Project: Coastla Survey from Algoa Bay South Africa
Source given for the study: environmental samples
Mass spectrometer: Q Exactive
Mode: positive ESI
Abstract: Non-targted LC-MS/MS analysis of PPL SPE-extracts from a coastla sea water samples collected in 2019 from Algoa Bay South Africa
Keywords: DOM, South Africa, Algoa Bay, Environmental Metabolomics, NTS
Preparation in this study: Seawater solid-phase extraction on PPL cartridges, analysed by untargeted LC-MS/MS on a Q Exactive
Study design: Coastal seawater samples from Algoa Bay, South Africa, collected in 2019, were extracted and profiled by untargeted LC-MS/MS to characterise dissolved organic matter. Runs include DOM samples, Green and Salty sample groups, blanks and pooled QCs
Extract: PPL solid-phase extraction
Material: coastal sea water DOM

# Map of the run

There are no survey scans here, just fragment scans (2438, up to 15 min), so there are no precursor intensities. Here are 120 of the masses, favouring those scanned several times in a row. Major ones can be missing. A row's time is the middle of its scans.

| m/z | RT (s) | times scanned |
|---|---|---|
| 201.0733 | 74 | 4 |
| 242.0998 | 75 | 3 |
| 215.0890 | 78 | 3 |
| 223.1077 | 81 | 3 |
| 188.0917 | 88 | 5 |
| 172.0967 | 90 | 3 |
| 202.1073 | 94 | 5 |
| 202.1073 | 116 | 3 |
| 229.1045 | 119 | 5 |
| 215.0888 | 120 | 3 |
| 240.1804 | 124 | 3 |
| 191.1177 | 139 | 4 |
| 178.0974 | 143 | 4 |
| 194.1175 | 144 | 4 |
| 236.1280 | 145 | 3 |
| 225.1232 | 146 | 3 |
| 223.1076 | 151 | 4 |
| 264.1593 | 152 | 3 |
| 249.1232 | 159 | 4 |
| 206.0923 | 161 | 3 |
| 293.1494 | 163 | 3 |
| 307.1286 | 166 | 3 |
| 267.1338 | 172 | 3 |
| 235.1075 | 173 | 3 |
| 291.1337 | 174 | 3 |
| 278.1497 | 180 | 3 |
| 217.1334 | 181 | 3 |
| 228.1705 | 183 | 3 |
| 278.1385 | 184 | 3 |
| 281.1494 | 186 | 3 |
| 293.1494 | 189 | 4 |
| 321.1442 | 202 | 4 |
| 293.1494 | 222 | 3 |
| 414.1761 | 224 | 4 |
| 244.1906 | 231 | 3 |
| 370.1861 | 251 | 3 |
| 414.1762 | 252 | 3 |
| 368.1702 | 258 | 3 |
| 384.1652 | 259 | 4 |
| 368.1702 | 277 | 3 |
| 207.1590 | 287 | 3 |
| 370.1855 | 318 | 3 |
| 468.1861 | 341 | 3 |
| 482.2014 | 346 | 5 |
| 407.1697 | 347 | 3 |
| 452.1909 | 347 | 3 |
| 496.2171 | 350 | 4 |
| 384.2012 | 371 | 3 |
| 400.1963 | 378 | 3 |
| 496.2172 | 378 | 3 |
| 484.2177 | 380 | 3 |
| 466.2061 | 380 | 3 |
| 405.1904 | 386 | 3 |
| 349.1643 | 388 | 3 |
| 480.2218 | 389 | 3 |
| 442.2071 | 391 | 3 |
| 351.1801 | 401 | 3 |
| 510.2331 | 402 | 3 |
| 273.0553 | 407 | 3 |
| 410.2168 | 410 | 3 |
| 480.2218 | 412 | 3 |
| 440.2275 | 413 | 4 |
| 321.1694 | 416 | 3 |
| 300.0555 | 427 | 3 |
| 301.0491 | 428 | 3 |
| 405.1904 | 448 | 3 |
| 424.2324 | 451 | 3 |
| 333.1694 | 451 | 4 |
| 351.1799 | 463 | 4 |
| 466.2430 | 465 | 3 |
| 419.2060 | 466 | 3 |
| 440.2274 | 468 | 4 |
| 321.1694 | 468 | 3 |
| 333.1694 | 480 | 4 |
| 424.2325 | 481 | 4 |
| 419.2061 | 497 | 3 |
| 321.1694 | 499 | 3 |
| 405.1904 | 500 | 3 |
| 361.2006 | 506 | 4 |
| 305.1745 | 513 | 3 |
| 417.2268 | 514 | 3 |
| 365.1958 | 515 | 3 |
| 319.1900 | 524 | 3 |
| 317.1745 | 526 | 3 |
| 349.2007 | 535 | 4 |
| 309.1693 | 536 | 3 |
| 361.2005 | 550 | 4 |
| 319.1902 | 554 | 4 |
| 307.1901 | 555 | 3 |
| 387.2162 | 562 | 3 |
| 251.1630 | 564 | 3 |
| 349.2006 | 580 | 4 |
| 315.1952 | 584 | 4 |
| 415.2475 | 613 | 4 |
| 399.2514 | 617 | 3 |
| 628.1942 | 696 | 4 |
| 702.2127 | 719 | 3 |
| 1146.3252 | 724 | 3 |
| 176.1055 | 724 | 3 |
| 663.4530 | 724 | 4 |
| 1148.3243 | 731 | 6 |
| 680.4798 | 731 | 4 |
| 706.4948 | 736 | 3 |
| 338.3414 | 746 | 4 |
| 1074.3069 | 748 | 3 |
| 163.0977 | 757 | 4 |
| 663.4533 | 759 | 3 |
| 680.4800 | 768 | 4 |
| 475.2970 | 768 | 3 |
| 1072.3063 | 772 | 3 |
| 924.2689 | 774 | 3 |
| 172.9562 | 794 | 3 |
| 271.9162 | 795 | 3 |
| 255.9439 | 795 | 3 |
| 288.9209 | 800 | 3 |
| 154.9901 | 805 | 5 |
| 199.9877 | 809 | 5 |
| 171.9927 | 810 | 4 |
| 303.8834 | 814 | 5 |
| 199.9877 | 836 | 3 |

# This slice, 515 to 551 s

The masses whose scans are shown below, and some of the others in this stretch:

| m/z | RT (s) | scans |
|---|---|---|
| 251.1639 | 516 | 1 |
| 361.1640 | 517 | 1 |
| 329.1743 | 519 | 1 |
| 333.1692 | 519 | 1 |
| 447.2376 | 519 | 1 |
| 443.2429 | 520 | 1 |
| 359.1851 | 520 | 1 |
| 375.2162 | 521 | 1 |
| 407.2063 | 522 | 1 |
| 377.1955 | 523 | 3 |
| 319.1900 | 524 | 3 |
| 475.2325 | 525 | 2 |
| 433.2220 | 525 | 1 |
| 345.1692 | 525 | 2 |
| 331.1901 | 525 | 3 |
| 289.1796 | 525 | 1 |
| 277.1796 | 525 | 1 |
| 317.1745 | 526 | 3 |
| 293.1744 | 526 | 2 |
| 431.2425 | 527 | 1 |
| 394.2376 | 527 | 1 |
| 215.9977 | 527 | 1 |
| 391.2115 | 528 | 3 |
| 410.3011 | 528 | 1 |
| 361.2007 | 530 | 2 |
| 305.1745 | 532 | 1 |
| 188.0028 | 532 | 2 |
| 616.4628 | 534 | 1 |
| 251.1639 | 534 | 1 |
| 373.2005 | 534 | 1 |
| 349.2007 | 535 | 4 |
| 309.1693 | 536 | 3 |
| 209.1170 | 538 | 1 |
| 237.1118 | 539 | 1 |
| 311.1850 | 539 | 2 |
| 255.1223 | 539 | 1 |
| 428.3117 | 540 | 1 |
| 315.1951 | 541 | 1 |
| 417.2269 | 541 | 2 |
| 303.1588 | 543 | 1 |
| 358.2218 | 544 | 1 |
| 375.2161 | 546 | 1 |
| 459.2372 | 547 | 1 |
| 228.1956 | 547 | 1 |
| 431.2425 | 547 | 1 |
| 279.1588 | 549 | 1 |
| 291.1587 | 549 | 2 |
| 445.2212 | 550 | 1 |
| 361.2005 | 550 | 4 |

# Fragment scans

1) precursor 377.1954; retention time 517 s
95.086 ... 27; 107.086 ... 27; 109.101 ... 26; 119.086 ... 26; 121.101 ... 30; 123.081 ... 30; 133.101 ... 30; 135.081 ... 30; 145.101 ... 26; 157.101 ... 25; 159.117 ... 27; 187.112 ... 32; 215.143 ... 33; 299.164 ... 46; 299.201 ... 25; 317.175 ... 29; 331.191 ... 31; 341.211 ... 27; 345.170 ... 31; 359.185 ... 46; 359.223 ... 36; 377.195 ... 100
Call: C21H29O6+; most likely C21H28O6 as [M+H]+. No structure assigned. Class: Prenol lipids.
Fragment ions:
95.086: C7H11+
107.086: C8H11+
109.101: C8H13+
119.086: C9H11+
157.101: C12H13+
187.112: C13H15O+
215.143: C15H19O+
299.164: C19H23O3+ (loss of C2H6O3)
299.201: C20H27O2+ (loss of CH2O4)
317.175: C19H25O4+ (loss of C2H4O2)
331.191: C20H27O4+ (loss of CH2O2)
345.170: C20H25O5+ (loss of CH4O)
359.185: C21H27O5+ (loss of H2O)
377.195: precursor

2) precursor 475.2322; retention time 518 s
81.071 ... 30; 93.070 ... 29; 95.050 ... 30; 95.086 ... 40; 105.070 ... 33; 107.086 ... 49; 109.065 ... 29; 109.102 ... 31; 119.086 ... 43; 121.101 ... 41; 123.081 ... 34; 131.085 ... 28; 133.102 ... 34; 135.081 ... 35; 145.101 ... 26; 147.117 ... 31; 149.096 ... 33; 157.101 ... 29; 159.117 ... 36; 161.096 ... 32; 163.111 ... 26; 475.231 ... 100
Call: Composition C26H35O8+; not identified further.
Fragment ions:
81.071: C6H9+
93.070: C7H9+
95.050: C6H7O+
95.086: C7H11+
105.070: C8H9+
107.086: C8H11+
109.065: C7H9O+
109.102: C8H13+
119.086: C9H11+
131.085: C10H11+
147.117: C11H15+
157.101: C12H13+
163.111: C11H15O+
475.231: precursor

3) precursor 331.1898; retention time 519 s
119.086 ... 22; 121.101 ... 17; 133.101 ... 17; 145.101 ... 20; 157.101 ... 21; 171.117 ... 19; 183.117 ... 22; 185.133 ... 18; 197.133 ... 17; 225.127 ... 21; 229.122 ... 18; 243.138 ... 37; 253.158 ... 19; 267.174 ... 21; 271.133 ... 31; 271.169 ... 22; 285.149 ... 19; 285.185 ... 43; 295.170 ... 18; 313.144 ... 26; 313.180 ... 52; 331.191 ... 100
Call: Composition C20H27O4+; not identified further.
Fragment ions:
119.086: C9H11+
157.101: C12H13+
171.117: C13H15+
183.117: C14H15+
185.133: C14H17+
197.133: C15H17+
225.127: C16H17O+
229.122: C15H17O2+
243.138: C16H19O2+ (loss of C4H8O2)
253.158: C18H21O+ (loss of C2H6O3)
267.174: C19H23O+ (loss of CH2O2 + H2O)
271.133: C17H19O3+ (loss of C3H8O)
271.169: C18H23O2+ (loss of C2H4O2)
285.149: C18H21O3+ (loss of C2H6O)
285.185: C19H25O2+ (loss of CH2O2)
295.170: C20H23O2+ (loss of 2 H2O)
313.180: C20H25O3+ (loss of H2O)
331.191: precursor

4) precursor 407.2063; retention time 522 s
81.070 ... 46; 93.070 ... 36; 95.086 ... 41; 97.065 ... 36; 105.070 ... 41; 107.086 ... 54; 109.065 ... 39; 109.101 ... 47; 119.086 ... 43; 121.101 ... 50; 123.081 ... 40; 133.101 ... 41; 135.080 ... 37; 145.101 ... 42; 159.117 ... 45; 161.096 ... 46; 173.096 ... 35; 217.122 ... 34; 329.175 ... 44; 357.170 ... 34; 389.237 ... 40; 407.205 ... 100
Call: C22H31O7+; most likely C22H30O7 as [M+H]+. No structure assigned. Class: Prenol lipids.
Fragment ions:
81.070: C6H9+
93.070: C7H9+
95.086: C7H11+
97.065: C6H9O+
105.070: C8H9+
107.086: C8H11+
109.065: C7H9O+
109.101: C8H13+
119.086: C9H11+
217.122: C14H17O2+
329.175: C20H25O4+ (loss of C2H6O3)
357.170: C21H25O5+
407.205: precursor

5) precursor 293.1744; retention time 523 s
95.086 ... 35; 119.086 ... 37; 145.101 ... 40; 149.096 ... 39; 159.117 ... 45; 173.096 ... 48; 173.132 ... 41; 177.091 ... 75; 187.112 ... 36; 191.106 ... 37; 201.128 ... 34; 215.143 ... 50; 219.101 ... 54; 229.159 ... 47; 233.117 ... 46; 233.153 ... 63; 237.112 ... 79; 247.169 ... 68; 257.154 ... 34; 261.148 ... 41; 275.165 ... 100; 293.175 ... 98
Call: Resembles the [M+H]+ spectrum of parthenolide (C=C1C(=O)OC2C1CCC(C)=CCCC1(C)OC21, m/z 249.1485); the precursor differs by +C2H4O. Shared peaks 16, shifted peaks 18. Formula C17H24O4, [M+H]+. The link is tentative.
Fragment ions:
95.086: C7H11+
119.086: C9H11+
177.091: C11H13O2+
187.112: C13H15O+
191.106: C12H15O2+
201.128: C14H17O+ (loss of C3H8O3)
215.143: C15H19O+ (loss of C2H6O3)
219.101: C13H15O3+ (loss of C4H10O)
229.159: C16H21O+ (loss of CH2O2 + H2O)
233.117: C14H17O3+ (loss of C3H8O)
233.153: C15H21O2+ (loss of C2H4O2)
247.169: C16H23O2+ (loss of CH2O2)
257.154: C17H21O2+ (loss of 2 H2O)
275.165: C17H23O3+ (loss of H2O)
293.175: precursor

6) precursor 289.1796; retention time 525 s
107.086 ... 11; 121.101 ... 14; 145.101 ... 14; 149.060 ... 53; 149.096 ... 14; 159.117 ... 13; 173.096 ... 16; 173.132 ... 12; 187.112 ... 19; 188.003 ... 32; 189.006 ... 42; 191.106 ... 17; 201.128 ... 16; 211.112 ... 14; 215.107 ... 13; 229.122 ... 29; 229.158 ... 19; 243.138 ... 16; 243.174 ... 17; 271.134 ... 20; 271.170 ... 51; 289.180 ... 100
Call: Composition C18H25O3+; not identified further.
Fragment ions:
107.086: C8H11+
149.060: C9H9O2+
173.132: C13H17+
187.112: C13H15O+
191.106: C12H15O2+ (loss of C6H10O)
201.128: C14H17O+ (loss of C4H8O2)
211.112: C15H15O+
215.107: C14H15O2+ (loss of C4H10O)
229.122: C15H17O2+ (loss of C3H8O)
229.158: C16H21O+ (loss of C2H4O2)
243.138: C16H19O2+ (loss of C2H6O)
243.174: C17H23O+ (loss of CH2O2)
271.170: C18H23O2+ (loss of H2O)
289.180: precursor

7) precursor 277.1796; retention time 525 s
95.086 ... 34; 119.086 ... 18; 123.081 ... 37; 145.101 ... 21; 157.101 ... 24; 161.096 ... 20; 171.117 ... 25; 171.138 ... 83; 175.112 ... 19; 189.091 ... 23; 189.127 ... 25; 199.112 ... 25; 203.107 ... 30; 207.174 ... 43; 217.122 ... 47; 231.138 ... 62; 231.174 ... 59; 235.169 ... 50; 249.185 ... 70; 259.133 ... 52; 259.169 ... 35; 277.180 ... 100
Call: Composition C17H25O3+; not identified further.
Fragment ions:
95.086: C7H11+
119.086: C9H11+
157.101: C12H13+
171.117: C13H15+
171.138: C10H19O2+
175.112: C12H15O+
189.091: C12H13O2+ (loss of C5H12O)
189.127: C13H17O+ (loss of C4H8O2)
199.112: C14H15O+
203.107: C13H15O2+ (loss of C4H10O)
207.174: C14H23O+ (loss of C3H2O2)
217.122: C14H17O2+ (loss of C3H8O)
231.138: C15H19O2+ (loss of C2H6O)
231.174: C16H23O+ (loss of CH2O2)
235.169: C15H23O2+ (loss of C2H2O)
249.185: C16H25O2+ (loss of CO)
259.169: C17H23O2+ (loss of H2O)
277.180: precursor

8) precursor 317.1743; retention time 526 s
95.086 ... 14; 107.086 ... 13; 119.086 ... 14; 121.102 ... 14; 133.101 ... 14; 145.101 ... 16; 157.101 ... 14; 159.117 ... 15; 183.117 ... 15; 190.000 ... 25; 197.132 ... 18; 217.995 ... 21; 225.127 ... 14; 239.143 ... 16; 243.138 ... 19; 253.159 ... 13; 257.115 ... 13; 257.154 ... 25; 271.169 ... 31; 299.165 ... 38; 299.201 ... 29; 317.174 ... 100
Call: Composition C19H25O4+; not identified further.
Fragment ions:
95.086: C7H11+
107.086: C8H11+
119.086: C9H11+
157.101: C12H13+
183.117: C14H15+
197.132: C15H17+
225.127: C16H17O+ (loss of C3H8O3)
239.143: C17H19O+ (loss of C2H6O3)
243.138: C16H19O2+ (loss of C3H6O2)
253.159: C18H21O+ (loss of CH2O2 + H2O)
257.154: C17H21O2+ (loss of C2H4O2)
271.169: C18H23O2+ (loss of CH2O2)
299.165: C19H23O3+ (loss of H2O)
317.174: precursor

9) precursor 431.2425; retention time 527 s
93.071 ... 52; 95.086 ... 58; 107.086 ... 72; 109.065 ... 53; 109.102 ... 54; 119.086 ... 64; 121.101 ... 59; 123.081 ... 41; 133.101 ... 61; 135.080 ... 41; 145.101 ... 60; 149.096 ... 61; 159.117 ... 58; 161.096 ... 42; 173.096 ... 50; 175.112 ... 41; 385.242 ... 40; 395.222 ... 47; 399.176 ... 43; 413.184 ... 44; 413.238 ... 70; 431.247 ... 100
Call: C25H35O6+; most likely C25H34O6 as [M+H]+. No structure assigned.
Fragment ions:
93.071: C7H9+
95.086: C7H11+
107.086: C8H11+
109.065: C7H9O+
109.102: C8H13+
119.086: C9H11+
175.112: C12H15O+
395.222: C25H31O4+ (loss of 2 H2O)
431.247: precursor

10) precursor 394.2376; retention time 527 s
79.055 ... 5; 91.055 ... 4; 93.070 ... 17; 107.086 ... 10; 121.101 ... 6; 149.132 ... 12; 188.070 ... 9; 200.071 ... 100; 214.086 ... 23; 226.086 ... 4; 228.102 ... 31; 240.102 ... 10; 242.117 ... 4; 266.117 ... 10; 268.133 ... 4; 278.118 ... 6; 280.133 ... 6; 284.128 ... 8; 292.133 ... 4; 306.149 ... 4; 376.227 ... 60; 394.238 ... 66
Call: Composition C25H32NO3+; not identified further.
Fragment ions:
79.055: C6H7+
91.055: C7H7+
93.070: C7H9+
107.086: C8H11+
149.132: C11H17+
188.070: C11H10NO2+
200.071: C12H10NO2+
214.086: C13H12NO2+
226.086: C14H12NO2+
228.102: C14H14NO2+
240.102: C15H14NO2+
242.117: C15H16NO2+
266.117: C17H16NO2+
278.118: C18H16NO2+
280.133: C18H18NO2+
284.128: C17H18NO3+
292.133: C19H18NO2+
376.227: C25H30NO2+ (loss of H2O)
394.238: precursor

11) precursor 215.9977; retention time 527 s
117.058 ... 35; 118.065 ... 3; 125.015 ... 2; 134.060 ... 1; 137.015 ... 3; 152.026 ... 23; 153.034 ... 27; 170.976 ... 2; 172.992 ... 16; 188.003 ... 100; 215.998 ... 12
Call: Composition C9H8Cl2NO+; not identified further.
Fragment ions:
117.058: C8H7N+•
152.026: C8H7ClN+ (loss of CHClO)
153.034: C8H8ClN+•
172.992: C8H7Cl2+ (loss of HNCO)
188.003: C8H8Cl2N+ (loss of CO)
215.998: precursor

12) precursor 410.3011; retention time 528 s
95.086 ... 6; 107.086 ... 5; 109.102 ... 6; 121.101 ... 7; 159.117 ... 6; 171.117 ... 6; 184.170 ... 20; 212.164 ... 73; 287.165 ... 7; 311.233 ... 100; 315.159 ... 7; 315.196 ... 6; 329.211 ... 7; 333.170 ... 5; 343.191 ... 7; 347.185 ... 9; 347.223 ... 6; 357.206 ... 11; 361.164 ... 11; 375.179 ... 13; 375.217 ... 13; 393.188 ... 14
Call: Ion formula probably C22H40N3O4+.
Fragment ions:
95.086: C7H11+
107.086: C8H11+
109.102: C8H13+
171.117: C13H15+
184.170: C11H22NO+
212.164: C12H22NO2+
311.233: C17H31N2O3+ (loss of C5H9NO)

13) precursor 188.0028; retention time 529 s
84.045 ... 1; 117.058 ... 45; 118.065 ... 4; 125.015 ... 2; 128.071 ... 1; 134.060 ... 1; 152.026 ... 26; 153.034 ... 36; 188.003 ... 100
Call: Composition C8H8Cl2N+; not identified further.
Fragment ions:
118.065: C8H8N+ (loss of Cl2)
152.026: C8H7ClN+ (loss of HCl)
153.034: C8H8ClN+•
188.003: precursor

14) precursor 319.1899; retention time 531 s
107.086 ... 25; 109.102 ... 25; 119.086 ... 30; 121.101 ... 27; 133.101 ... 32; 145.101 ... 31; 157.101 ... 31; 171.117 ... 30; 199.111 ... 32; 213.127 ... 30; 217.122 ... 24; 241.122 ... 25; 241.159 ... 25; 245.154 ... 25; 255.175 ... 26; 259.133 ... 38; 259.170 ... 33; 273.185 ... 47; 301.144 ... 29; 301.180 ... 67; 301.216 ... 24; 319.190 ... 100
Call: Level 3: related to the [M+H]+ ion of parthenolide, C=C1C(=O)OC2C1CCC(C)=CCCC1(C)OC21, with +C4H6O (+70.0419 Da). 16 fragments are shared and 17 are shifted. Ion C19H27O4+, neutral C19H26O4. Treat the relationship as a lead only.
Fragment ions:
107.086: C8H11+
109.102: C8H13+
119.086: C9H11+
157.101: C12H13+
171.117: C13H15+
199.111: C14H15O+
213.127: C15H17O+
217.122: C14H17O2+
241.122: C16H17O2+
241.159: C17H21O+ (loss of C2H6O3)
245.154: C16H21O2+ (loss of C3H6O2)
255.175: C18H23O+ (loss of CH2O2 + H2O)
259.133: C16H19O3+ (loss of C3H8O)
259.170: C17H23O2+ (loss of C2H4O2)
273.185: C18H25O2+ (loss of CH2O2)
301.180: C19H25O3+ (loss of H2O)
319.190: precursor

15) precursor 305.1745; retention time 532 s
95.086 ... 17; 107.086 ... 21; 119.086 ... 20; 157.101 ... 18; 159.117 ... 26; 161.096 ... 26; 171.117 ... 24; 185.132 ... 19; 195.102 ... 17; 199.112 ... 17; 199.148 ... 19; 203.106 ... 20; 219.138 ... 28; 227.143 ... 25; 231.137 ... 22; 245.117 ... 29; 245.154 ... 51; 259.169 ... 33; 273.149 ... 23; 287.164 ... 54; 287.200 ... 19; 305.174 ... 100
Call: Composition C18H25O4+; not identified further.
Fragment ions:
95.086: C7H11+
107.086: C8H11+
119.086: C9H11+
157.101: C12H13+
171.117: C13H15+
185.132: C14H17+
195.102: C11H15O3+
199.112: C14H15O+
199.148: C15H19+
203.106: C13H15O2+
219.138: C14H19O2+ (loss of C4H6O2)
227.143: C16H19O+ (loss of C2H6O3)
231.137: C15H19O2+ (loss of C3H6O2)
245.117: C15H17O3+ (loss of C3H8O)
245.154: C16H21O2+ (loss of C2H4O2)
259.169: C17H23O2+ (loss of CH2O2)
273.149: C17H21O3+ (loss of CH4O)
287.164: C18H23O3+ (loss of H2O)
305.174: precursor

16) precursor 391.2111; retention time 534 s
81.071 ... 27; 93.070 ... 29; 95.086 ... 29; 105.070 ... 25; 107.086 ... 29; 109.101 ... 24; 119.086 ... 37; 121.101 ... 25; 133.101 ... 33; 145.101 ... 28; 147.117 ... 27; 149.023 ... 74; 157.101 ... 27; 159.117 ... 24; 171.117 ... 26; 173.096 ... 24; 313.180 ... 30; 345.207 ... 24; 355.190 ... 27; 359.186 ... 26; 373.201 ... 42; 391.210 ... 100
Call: Composition C22H31O6+; not identified further.
Fragment ions:
81.071: C6H9+
93.070: C7H9+
95.086: C7H11+
105.070: C8H9+
107.086: C8H11+
109.101: C8H13+
119.086: C9H11+
147.117: C11H15+
149.023: C8H5O3+
157.101: C12H13+
171.117: C13H15+
313.180: C20H25O3+ (loss of C2H6O3)
345.207: C21H29O4+ (loss of CH2O2)
355.190: C22H27O4+ (loss of 2 H2O)
359.186: C21H27O5+ (loss of CH4O)
373.201: C22H29O5+ (loss of H2O)
391.210: precursor

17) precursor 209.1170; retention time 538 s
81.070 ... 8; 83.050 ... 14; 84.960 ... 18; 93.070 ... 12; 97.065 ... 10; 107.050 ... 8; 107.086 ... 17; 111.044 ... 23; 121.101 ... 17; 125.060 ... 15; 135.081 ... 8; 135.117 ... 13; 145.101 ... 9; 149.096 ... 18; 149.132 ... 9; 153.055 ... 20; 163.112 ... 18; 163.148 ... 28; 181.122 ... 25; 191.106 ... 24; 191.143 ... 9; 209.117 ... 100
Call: Composition C12H17O3+; not identified further.
Fragment ions:
81.070: C6H9+
83.050: C5H7O+
93.070: C7H9+
97.065: C6H9O+
107.050: C7H7O+
107.086: C8H11+
111.044: C6H7O2+ (loss of C6H10O)
125.060: C7H9O2+ (loss of C5H8O)
135.117: C10H15+ (loss of C2H2O3)
153.055: C8H9O3+ (loss of C4H8)
163.112: C11H15O+ (loss of CH2O2)
181.122: C11H17O2+ (loss of CO)
191.106: C12H15O2+ (loss of H2O)
209.117: precursor

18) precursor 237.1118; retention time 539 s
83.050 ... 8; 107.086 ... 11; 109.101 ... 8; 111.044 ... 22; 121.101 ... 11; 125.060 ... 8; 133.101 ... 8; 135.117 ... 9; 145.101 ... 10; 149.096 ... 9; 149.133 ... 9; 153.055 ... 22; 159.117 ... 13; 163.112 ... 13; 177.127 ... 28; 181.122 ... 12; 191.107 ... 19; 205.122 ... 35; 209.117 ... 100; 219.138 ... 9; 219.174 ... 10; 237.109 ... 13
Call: Composition C13H17O4+; not identified further.
Fragment ions:
83.050: C5H7O+
107.086: C8H11+
109.101: C8H13+
111.044: C6H7O2+
125.060: C7H9O2+
135.117: C10H15+
149.133: C11H17+ (loss of C2O4)
153.055: C8H9O3+ (loss of C5H8O)
163.112: C11H15O+ (loss of C2H2O3)
181.122: C11H17O2+ (loss of C2O2)
191.107: C12H15O2+ (loss of CH2O2)
209.117: C12H17O3+ (loss of CO)

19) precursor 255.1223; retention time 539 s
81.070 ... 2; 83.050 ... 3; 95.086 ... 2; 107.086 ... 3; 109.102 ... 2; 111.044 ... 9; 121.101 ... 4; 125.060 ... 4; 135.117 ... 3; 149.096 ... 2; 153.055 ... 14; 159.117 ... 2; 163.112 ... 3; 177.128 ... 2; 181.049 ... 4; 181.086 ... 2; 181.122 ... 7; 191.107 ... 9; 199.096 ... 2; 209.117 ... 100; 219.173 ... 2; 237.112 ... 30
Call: Composition C13H19O5+; not identified further.
Fragment ions:
111.044: C6H7O2+
153.055: C8H9O3+
181.122: C11H17O2+ (loss of C2H2O3)
191.107: C12H15O2+ (loss of CH2O2 + H2O)
209.117: C12H17O3+ (loss of CH2O2)
237.112: C13H17O4+ (loss of H2O)

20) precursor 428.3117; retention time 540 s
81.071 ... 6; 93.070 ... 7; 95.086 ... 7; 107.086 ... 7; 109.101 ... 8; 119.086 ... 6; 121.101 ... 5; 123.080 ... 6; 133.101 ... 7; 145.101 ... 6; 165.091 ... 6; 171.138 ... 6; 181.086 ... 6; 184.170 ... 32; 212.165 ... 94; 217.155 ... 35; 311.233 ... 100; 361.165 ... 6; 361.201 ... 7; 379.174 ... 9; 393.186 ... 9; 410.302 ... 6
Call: C22H42N3O5+; most likely C22H41N3O5 as [M+H]+. No structure assigned.
Fragment ions:
81.071: C6H9+
93.070: C7H9+
95.086: C7H11+
107.086: C8H11+
109.101: C8H13+
119.086: C9H11+
165.091: C10H13O2+
171.138: C10H19O2+
181.086: C10H13O3+
184.170: C11H22NO+
212.165: C12H22NO2+
217.155: C10H21N2O3+
311.233: C17H31N2O3+
410.302: C22H40N3O4+ (loss of H2O)

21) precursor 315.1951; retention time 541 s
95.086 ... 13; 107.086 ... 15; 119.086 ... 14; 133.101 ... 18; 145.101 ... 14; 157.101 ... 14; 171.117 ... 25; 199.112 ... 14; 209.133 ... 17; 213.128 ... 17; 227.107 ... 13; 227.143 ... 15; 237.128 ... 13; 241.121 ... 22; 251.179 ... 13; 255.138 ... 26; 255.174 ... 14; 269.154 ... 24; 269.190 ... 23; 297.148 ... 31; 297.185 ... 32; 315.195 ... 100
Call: Composition C20H27O3+; not identified further.
Fragment ions:
95.086: C7H11+
107.086: C8H11+
119.086: C9H11+
157.101: C12H13+
171.117: C13H15+
199.112: C14H15O+
209.133: C16H17+
213.128: C15H17O+
227.107: C15H15O2+ (loss of C5H12O)
227.143: C16H19O+ (loss of C4H8O2)
237.128: C17H17O+
251.179: C19H23+ (loss of CH2O2 + H2O)
255.138: C17H19O2+ (loss of C3H8O)
255.174: C18H23O+ (loss of C2H4O2)
269.154: C18H21O2+ (loss of C2H6O)
269.190: C19H25O+ (loss of CH2O2)
297.185: C20H25O2+ (loss of H2O)
315.195: precursor

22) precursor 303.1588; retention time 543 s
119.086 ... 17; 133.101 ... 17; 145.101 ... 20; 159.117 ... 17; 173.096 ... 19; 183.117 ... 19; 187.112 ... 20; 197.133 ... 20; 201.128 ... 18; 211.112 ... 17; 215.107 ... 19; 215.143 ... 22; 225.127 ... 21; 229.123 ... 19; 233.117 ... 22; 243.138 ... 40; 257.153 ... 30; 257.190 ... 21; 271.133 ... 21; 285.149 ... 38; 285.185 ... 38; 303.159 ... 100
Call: Composition C18H23O4+; not identified further.
Fragment ions:
119.086: C9H11+
183.117: C14H15+
187.112: C13H15O+
197.133: C15H17+
201.128: C14H17O+
211.112: C15H15O+ (loss of C3H8O3)
215.107: C14H15O2+ (loss of C4H8O2)
215.143: C15H19O+ (loss of C3H4O3)
225.127: C16H17O+ (loss of C2H6O3)
229.123: C15H17O2+ (loss of C3H6O2)
233.117: C14H17O3+ (loss of C4H6O)
243.138: C16H19O2+ (loss of C2H4O2)
257.153: C17H21O2+ (loss of CH2O2)
271.133: C17H19O3+ (loss of CH4O)
285.149: C18H21O3+ (loss of H2O)
303.159: precursor

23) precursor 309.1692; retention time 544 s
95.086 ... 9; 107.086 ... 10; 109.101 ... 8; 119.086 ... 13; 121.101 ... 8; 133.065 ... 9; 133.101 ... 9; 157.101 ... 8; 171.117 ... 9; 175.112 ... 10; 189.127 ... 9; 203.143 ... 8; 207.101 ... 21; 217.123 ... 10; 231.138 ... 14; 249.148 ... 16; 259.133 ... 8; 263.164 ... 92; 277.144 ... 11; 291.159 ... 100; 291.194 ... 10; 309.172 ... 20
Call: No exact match. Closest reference: artemisinin, CC1CCC2C(C)C(=O)OC3OC4(C)CCC1C32OO4 ([M+H-H2O]+ 265.1434), shifted by +44.0262 (+C2H4O). 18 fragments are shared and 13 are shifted. That gives C17H25O5+. Treat the relationship as a lead only.
Fragment ions:
95.086: C7H11+
107.086: C8H11+
119.086: C9H11+
175.112: C12H15O+
189.127: C13H17O+
203.143: C14H19O+
207.101: C12H15O3+
217.123: C14H17O2+ (loss of C3H8O3)
231.138: C15H19O2+ (loss of C2H6O3)
249.148: C15H21O3+ (loss of C2H4O2)
263.164: C16H23O3+ (loss of CH2O2)
291.159: C17H23O4+ (loss of H2O)
309.172: precursor

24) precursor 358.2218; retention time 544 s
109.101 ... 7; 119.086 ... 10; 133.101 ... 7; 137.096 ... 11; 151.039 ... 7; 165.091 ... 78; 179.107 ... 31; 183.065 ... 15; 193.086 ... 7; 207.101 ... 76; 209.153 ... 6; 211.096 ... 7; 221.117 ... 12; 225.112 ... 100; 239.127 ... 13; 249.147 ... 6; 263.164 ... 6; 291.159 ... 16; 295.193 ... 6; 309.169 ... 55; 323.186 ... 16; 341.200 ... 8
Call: C18H32NO6+; most likely C18H28O6 as [M+NH4]+. No structure assigned.
Fragment ions:
109.101: C8H13+
119.086: C9H11+
137.096: C9H13O+
151.039: C8H7O3+
165.091: C10H13O2+
179.107: C11H15O2+
183.065: C9H11O4+
193.086: C11H13O3+
209.153: C13H21O2+
225.112: C12H17O4+
263.164: C16H23O3+
291.159: C17H23O4+
309.169: C17H25O5+
323.186: C18H27O5+ (loss of H2O + NH3)

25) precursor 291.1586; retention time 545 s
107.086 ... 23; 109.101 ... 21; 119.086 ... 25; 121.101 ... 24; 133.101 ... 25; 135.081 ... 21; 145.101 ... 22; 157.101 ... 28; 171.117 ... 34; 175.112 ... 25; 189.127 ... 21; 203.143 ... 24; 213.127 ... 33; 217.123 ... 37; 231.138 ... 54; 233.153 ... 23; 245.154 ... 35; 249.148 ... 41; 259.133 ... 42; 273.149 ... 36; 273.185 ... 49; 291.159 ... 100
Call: Composition C17H23O4+; not identified further.
Fragment ions:
107.086: C8H11+
109.101: C8H13+
119.086: C9H11+
157.101: C12H13+
171.117: C13H15+
175.112: C12H15O+
189.127: C13H17O+
203.143: C14H19O+ (loss of C3H4O3)
213.127: C15H17O+ (loss of C2H6O3)
217.123: C14H17O2+ (loss of C3H6O2)
231.138: C15H19O2+ (loss of C2H4O2)
233.153: C15H21O2+ (loss of C2H2O2)
245.154: C16H21O2+ (loss of CH2O2)
249.148: C15H21O3+ (loss of C2H2O)
259.133: C16H19O3+ (loss of CH4O)
273.149: C17H21O3+ (loss of H2O)
291.159: precursor

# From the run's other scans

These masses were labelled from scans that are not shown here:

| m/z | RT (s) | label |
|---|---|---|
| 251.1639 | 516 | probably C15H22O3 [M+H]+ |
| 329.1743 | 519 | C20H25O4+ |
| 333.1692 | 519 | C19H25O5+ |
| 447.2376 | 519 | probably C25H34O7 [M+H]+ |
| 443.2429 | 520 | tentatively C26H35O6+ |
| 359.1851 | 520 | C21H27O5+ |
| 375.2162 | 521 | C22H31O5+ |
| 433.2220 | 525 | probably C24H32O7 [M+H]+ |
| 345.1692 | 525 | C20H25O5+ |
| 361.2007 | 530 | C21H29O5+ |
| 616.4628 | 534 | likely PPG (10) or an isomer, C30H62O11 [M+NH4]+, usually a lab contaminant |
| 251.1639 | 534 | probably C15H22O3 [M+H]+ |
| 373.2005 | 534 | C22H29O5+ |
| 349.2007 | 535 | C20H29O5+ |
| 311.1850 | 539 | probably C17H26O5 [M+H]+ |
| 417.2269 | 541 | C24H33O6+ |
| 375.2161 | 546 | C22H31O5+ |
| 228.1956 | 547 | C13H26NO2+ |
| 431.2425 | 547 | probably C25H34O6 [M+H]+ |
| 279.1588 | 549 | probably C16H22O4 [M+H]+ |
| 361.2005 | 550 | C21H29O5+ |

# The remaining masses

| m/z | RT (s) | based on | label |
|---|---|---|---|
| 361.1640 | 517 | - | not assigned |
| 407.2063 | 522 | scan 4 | probably C22H30O7 [M+H]+ |
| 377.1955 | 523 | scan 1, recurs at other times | probably C21H28O6 [M+H]+ (perhaps background, or a peak's tail) |
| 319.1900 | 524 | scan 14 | probably C19H26O4 [M+H]+ |
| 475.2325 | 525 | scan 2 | C26H35O8+ |
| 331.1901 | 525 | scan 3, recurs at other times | C20H27O4+ (perhaps background, or a peak's tail) |
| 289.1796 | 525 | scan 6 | C18H25O3+ |
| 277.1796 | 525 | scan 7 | C17H25O3+ |
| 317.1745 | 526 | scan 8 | C19H25O4+ |
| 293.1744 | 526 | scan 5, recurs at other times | probably C17H24O4 [M+H]+ (perhaps background, or a peak's tail) |
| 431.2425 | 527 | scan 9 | probably C25H34O6 [M+H]+ |
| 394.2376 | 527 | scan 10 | C25H32NO3+ |
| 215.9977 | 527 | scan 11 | C9H8Cl2NO+ |
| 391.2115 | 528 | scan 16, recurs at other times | C22H31O6+ (perhaps background, or a peak's tail) |
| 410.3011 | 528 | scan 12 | tentatively C22H40N3O4+ |
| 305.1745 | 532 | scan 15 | C18H25O4+ |
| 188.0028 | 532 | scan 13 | C8H8Cl2N+ |
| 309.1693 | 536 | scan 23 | C17H25O5+ |
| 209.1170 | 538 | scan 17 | C12H17O3+ |
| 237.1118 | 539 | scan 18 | C13H17O4+ |
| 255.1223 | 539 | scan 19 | C13H19O5+ |
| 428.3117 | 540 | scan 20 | probably C22H41N3O5 [M+H]+ |
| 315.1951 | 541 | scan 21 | C20H27O3+ |
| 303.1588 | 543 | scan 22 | C18H23O4+ |
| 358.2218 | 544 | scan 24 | probably C18H28O6 [M+NH4]+ |
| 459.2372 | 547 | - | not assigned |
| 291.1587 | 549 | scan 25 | C17H23O4+ |
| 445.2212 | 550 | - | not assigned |